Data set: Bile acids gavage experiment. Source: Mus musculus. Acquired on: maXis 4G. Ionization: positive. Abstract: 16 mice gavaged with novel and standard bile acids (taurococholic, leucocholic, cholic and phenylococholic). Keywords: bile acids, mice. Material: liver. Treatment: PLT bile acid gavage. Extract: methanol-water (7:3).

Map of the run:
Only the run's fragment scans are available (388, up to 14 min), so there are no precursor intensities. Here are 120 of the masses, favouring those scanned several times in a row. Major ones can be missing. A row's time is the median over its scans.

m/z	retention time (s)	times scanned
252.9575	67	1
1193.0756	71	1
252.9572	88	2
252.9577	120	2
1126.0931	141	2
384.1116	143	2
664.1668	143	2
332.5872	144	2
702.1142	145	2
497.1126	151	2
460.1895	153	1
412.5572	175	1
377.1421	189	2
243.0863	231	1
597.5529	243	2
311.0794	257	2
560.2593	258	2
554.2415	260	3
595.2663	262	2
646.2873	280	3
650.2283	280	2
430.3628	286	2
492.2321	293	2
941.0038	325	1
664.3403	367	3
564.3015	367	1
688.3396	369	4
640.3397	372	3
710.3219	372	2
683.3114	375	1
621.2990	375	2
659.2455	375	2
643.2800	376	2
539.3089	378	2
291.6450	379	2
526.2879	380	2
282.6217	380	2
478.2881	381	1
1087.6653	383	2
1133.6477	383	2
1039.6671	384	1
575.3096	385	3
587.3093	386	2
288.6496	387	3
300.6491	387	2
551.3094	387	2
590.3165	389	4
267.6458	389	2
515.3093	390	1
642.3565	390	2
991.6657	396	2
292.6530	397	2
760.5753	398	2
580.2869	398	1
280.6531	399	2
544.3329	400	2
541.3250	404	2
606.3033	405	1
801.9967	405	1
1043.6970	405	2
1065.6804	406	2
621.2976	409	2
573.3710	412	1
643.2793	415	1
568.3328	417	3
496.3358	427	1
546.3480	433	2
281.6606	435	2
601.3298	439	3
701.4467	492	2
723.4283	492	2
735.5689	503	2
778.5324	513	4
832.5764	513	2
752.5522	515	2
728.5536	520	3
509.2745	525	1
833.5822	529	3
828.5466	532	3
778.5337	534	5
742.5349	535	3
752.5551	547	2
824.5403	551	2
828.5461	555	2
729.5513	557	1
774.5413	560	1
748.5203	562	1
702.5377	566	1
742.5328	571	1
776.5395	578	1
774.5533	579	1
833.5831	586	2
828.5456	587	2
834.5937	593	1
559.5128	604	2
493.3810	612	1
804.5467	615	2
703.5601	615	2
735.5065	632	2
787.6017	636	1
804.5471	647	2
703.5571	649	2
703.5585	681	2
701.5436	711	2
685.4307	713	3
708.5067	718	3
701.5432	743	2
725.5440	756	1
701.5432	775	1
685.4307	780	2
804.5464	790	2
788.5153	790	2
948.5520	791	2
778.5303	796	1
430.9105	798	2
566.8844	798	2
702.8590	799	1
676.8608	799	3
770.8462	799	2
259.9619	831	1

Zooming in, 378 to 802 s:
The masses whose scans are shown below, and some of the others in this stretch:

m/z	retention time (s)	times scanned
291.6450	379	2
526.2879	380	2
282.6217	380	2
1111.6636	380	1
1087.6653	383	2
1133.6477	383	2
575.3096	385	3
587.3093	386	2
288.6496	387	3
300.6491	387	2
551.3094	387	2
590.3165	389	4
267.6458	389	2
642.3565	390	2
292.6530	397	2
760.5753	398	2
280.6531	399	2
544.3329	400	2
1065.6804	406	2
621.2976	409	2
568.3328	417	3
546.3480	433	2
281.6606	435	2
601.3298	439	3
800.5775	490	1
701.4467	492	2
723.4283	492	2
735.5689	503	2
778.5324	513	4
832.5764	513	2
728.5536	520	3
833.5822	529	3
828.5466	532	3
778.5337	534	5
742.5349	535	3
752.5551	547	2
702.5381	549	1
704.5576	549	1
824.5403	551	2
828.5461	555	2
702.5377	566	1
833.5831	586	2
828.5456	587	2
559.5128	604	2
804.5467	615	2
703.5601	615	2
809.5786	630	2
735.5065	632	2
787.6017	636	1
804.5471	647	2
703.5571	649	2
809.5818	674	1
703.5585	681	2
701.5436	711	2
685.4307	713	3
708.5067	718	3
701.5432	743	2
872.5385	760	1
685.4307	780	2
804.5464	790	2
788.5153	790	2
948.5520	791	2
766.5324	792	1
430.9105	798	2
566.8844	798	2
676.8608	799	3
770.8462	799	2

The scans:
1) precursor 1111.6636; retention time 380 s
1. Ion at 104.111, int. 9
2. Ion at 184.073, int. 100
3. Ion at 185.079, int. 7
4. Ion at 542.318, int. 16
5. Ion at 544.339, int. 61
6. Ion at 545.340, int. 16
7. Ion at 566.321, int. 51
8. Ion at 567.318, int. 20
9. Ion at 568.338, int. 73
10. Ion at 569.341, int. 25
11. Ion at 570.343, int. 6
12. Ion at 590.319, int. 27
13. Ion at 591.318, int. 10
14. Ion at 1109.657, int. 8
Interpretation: Tentative composition C56H100N2NaO14P2+. What was isolated is the M+2 isotope of that ion.

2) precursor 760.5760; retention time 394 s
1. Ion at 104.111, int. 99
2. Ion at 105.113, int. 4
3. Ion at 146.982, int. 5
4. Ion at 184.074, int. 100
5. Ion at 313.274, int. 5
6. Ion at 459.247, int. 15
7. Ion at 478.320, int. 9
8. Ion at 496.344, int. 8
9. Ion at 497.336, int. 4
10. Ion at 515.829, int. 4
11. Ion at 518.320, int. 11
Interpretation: Probably PC 34:1, C42H82NO8P, as [M+H]+. Much of the strong signal is not assigned to this ion.

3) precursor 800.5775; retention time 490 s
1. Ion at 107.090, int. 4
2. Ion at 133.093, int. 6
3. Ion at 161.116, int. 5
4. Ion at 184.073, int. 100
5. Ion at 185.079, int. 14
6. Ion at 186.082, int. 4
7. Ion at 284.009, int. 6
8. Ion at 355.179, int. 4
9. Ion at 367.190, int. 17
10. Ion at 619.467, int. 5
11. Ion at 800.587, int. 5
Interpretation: C44H83NO9P+; most likely C44H82NO9P as [M+H]+. No structure assigned. Likely class: Glycerophospholipids.
Fragment ions:
  161.116 C8H17O3+
  800.587 C44H83NO9P+ precursor

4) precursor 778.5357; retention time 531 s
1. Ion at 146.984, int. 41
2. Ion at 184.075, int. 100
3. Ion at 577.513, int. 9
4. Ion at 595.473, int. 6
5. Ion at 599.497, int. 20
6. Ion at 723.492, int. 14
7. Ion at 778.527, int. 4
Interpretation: C44H77NO8P+; most likely C44H76NO8P as [M+H]+. No structure assigned. Likely class: Glycerophospholipids.
Fragment ions:
  146.984 C4H4O4P+
  723.492 C41H72O8P+ (loss of C3H5N)

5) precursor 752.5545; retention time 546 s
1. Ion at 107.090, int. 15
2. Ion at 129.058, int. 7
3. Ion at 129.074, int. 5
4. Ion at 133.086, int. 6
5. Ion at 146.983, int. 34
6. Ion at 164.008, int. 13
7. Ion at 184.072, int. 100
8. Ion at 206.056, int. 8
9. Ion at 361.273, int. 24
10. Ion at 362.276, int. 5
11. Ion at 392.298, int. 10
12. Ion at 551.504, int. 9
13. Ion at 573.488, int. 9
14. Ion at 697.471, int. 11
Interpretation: Tentative composition C43H79NO7P+.
Fragment ions:
  146.983 C4H4O4P+
  361.273 C23H37O3+
  392.298 C27H38NO+
  551.504 C35H67O4+
  573.488 C37H65O4+

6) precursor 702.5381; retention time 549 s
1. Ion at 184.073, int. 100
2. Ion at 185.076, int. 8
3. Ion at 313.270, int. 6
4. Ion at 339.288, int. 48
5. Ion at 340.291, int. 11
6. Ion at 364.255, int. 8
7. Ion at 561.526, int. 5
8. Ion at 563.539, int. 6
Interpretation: The ion is C39H77NO7P+. Likely class: Glycerophospholipids.
Fragment ions:
  339.288 C21H39O3+
  561.526 C37H69O3+
  563.539 C37H71O3+

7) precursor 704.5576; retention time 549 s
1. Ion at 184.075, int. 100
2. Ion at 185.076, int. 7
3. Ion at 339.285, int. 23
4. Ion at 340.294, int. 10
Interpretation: ether phosphatidylcholine; PC O-31:1; C39H78NO7P; [M+H]+.

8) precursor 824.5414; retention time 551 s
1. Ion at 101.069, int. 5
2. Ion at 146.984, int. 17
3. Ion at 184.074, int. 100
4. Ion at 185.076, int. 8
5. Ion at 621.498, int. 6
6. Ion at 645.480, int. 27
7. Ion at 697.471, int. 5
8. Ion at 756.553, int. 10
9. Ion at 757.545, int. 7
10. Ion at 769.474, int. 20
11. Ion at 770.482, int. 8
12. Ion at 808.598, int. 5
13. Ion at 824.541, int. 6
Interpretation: Tentative composition C45H79NO10P+. This scan alone may not settle the call.
Fragment ions:
  146.984 C4H4O4P+
  824.541 C45H79NO10P+ precursor

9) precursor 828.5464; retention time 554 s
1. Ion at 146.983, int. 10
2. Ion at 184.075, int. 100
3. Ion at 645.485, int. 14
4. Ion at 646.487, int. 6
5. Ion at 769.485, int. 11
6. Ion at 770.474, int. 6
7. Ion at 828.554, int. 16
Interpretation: Tentative composition C46H80NNaO8P+. Likely class: Glycerophospholipids.
Fragment ions:
  146.983 C2H5NaO4P+
  769.485 C43H71NaO8P+ (loss of C3H9N)
  770.474 C42H70NNaO8P+ (loss of C4H10)
  828.554 C46H80NNaO8P+ precursor

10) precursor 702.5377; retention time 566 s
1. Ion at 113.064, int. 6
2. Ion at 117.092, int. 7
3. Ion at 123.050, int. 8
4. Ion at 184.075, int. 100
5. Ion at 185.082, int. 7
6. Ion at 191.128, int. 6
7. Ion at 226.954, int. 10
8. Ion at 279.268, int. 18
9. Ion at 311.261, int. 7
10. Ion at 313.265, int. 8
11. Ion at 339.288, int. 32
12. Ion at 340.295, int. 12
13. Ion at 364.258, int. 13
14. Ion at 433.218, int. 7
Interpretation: Tentative composition C39H77NO7P+. Likely class: Glycerophospholipids.
Fragment ions:
  117.092 C6H13O2+
  185.082 C9H13O4+
  191.128 C9H19O4+
  279.268 C19H35O+
  339.288 C21H39O3+

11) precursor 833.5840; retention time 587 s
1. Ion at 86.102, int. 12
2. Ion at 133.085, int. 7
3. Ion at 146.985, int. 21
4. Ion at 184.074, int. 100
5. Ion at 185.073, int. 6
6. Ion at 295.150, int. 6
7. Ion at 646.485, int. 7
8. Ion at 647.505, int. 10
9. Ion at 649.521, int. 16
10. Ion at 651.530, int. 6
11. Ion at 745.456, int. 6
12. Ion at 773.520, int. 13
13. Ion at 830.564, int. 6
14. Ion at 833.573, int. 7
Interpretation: Probably PC 40:7, C48H82NO8P, as [M+H]+. What was isolated is the M+1 isotope of that ion.

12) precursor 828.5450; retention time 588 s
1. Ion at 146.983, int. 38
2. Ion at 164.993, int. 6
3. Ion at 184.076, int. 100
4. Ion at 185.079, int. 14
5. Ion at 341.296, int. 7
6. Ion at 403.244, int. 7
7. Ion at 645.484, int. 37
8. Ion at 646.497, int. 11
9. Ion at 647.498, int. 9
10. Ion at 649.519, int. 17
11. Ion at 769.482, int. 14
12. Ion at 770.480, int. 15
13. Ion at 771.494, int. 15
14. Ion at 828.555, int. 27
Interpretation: Tentative composition C48H79NO8P+.
Fragment ions:
  769.482 C45H70O8P+ (loss of C3H9N)
  770.480 C44H69NO8P+ (loss of C4H10)
  771.494 C45H72O8P+ (loss of C3H7N)
  828.555 C48H79NO8P+ precursor

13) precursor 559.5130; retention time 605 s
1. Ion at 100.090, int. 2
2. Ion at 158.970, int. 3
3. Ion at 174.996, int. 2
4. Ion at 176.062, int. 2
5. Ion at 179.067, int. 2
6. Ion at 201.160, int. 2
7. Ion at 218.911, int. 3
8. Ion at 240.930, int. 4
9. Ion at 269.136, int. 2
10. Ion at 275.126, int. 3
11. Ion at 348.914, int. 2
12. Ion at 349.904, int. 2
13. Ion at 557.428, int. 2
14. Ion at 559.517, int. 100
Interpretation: Tentative composition C34H68N2NaO2+. This ion alone may not settle the call.

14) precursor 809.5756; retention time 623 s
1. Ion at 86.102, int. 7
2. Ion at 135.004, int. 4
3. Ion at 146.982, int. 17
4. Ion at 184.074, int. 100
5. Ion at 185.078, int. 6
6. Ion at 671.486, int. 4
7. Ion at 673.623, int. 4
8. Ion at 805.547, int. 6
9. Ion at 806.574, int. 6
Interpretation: C45H82N2O8P+; most likely C45H81N2O8P as [M+H]+. No structure assigned.
Fragment ions:
  135.004 C2H3N2O5+
  673.623 C43H81N2O3+

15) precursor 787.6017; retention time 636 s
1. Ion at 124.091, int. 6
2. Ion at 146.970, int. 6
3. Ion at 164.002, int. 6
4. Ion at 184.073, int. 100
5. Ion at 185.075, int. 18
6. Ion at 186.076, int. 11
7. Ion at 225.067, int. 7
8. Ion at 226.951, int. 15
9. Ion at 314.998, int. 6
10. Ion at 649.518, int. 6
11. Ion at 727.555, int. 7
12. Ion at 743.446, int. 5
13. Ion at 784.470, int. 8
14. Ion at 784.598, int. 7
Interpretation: Tentative composition C44H85NO8P+. What was isolated is the M+1 isotope of that ion.

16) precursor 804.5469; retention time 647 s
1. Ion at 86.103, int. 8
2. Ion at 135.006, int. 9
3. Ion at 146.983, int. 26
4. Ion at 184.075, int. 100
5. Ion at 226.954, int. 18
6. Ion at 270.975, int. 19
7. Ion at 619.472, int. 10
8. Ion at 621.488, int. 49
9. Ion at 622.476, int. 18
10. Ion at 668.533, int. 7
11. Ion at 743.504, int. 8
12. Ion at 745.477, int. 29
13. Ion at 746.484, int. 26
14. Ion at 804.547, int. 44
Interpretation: Probably PC 38:7, C46H78NO8P, as [M+H]+.
Fragment ions:
  146.983 C4H4O4P+
  743.504 C44H72O7P+ (loss of C2H7NO)
  745.477 C43H70O8P+ (loss of C3H9N)
  746.484 C43H71O8P+•
  804.547 C46H79NO8P+ precursor

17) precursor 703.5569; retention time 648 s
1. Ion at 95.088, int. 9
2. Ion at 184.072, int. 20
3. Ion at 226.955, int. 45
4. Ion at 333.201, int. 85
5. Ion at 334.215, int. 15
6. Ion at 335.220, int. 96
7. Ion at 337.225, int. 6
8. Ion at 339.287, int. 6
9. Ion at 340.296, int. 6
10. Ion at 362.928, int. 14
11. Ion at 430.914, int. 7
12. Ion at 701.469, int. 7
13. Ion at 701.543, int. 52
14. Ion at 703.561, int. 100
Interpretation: Tentative composition C45H76NaO4+. This scan alone may not settle the call.

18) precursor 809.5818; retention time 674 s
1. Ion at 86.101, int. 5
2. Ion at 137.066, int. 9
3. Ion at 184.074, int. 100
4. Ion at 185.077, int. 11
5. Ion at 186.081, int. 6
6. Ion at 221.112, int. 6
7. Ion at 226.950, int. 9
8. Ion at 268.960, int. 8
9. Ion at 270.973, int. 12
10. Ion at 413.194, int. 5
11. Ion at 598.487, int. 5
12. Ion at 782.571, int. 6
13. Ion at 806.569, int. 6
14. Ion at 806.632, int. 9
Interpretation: Tentative composition C45H82N2O8P+. This scan alone may not settle the call.
Fragment ions:
  221.112 C8H17N2O5+
  598.487 C38H64NO4+
  782.571 C44H81NO8P+ (loss of HCN)
Structure candidates for C45H81N2O8P [M+H]+, most likely first:
  CCCCCCCCCCCCCCCC=CC(O)C(COP(=O)([O-])OCC[N+](C)(C)C)NC(=O)CCCC=CCC1C=CC(=O)C1C=CC(O)CCCCC, p=6%
  other, p=94%

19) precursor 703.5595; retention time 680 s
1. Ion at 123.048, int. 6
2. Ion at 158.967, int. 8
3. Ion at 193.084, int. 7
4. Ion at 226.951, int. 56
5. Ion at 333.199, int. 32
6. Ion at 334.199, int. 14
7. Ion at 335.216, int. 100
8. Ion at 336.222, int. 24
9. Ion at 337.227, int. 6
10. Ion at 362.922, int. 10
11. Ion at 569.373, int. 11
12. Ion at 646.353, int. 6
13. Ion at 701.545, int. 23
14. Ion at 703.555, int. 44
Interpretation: Tentative composition C45H76NaO4+. This scan alone may not settle the call.

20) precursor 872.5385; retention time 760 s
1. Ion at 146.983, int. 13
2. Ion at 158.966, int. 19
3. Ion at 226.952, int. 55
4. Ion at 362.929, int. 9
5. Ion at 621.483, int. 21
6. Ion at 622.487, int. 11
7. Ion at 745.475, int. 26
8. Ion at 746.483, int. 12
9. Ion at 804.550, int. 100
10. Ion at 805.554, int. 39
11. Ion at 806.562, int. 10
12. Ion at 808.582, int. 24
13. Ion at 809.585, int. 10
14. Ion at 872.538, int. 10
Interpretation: Tentative composition C47H80NNaO10P+. This ion alone may not settle the call.

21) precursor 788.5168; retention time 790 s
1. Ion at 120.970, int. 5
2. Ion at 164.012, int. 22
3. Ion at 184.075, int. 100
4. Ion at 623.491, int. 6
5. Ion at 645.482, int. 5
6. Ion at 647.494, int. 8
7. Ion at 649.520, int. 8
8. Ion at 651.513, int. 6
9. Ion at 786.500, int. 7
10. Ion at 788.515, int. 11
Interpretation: Tentative composition C43H76NNaO8P+. Likely class: Glycerophospholipids. This ion alone may not settle the call.
Fragment ions:
  120.970 C2H2O4P+
  788.515 C43H76NNaO8P+ precursor

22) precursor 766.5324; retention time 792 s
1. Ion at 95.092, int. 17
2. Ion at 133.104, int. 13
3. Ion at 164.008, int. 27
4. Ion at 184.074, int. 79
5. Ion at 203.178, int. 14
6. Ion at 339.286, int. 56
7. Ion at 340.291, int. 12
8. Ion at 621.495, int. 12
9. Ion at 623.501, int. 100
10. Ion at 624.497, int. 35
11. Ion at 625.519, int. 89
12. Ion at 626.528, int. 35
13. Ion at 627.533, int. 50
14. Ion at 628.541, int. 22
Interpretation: The ion is C43H77NO8P+. Likely class: Glycerophospholipids.
Fragment ions:
  203.178 C15H23+
  626.528 C37H73NO4P+
  627.533 C41H71O4+

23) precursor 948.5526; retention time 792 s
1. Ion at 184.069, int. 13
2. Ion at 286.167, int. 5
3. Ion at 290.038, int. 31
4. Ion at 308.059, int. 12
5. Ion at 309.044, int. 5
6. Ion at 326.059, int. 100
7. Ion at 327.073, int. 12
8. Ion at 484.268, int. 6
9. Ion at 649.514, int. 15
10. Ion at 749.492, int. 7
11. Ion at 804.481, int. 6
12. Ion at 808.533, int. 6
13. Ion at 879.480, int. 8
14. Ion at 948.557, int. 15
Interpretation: C49H84NNaO13P+; most likely C49H84NO13P as [M+Na]+. No structure assigned. Likely class: Glycerophospholipids. This ion alone may not settle the call.
Fragment ions:
  327.073 C14H15O9+
  948.557 C49H84NNaO13P+ precursor

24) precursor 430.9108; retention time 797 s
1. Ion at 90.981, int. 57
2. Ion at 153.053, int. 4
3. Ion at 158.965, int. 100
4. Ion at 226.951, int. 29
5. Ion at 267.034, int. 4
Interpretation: Likely salt cluster ion.

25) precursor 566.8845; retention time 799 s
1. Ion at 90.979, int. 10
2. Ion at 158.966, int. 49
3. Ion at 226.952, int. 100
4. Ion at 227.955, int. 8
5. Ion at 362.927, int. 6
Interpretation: Likely salt cluster ion.

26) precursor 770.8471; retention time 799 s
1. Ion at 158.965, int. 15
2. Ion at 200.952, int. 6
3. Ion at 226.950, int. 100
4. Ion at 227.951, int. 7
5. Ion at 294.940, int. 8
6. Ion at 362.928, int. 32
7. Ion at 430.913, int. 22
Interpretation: Likely salt cluster ion. This scan alone may not settle the call.

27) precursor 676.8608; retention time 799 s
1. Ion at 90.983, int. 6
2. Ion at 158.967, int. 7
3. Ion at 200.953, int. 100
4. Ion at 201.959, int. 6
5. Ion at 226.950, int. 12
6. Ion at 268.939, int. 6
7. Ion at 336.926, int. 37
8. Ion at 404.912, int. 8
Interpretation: Likely inorganic or metal-containing ion.

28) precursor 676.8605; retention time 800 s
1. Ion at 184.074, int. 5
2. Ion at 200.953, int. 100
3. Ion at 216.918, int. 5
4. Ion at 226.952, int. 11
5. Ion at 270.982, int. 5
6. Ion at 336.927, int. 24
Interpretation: Likely inorganic or metal-containing ion.

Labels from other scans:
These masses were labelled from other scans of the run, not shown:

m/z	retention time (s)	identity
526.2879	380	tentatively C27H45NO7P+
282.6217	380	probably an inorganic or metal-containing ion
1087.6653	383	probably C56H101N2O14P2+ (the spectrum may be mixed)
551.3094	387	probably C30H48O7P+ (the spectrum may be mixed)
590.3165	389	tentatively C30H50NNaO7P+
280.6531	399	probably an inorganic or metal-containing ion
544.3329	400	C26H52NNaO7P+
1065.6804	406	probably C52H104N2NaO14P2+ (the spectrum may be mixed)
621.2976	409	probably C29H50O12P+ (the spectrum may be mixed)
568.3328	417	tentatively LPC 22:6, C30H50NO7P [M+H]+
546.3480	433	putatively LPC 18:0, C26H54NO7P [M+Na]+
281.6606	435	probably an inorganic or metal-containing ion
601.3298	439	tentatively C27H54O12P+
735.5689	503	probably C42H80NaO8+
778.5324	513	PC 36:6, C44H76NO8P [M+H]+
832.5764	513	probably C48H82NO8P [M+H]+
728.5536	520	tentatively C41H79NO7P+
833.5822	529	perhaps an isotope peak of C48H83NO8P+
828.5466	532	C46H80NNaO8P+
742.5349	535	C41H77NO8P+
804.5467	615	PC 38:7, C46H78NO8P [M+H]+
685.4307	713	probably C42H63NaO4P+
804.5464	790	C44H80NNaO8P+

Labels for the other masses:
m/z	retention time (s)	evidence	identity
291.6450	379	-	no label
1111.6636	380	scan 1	perhaps an isotope peak of C56H100N2NaO14P2+
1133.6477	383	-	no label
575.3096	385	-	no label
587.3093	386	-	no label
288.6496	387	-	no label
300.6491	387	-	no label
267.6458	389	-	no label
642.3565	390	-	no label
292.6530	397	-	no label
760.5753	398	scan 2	likely PC 34:1, C42H82NO8P [M+H]+ (the spectrum may be mixed)
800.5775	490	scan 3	probably C44H82NO9P [M+H]+
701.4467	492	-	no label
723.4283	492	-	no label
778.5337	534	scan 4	probably C44H76NO8P [M+H]+
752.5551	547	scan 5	tentatively C43H79NO7P+
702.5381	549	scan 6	C39H77NO7P+
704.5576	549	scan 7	PC O-31:1, C39H78NO7P [M+H]+
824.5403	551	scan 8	tentatively C45H79NO10P+
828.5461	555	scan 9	tentatively C46H80NNaO8P+
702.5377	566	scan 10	tentatively C39H77NO7P+
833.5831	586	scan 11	perhaps an isotope peak of C48H83NO8P+
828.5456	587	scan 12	tentatively C48H79NO8P+
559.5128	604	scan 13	tentatively C34H68N2NaO2+
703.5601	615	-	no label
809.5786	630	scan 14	probably C45H81N2O8P [M+H]+
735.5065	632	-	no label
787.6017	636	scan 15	perhaps an isotope peak of C44H85NO8P+
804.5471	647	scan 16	likely PC 38:7, C46H78NO8P [M+H]+
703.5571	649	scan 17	tentatively C45H76NaO4+
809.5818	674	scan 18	tentatively C45H82N2O8P+
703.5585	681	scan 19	tentatively C45H76NaO4+
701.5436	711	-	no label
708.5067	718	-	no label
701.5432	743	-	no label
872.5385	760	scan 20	tentatively C47H80NNaO10P+
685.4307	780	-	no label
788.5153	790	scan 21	tentatively C43H76NNaO8P+
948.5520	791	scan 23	probably C49H84NO13P [M+Na]+
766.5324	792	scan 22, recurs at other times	C43H77NO8P+ (perhaps background, or a peak's tail)
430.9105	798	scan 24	probably a salt cluster ion
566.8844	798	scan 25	probably a salt cluster ion
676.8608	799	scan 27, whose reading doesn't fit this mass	no label
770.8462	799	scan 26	probably a salt cluster ion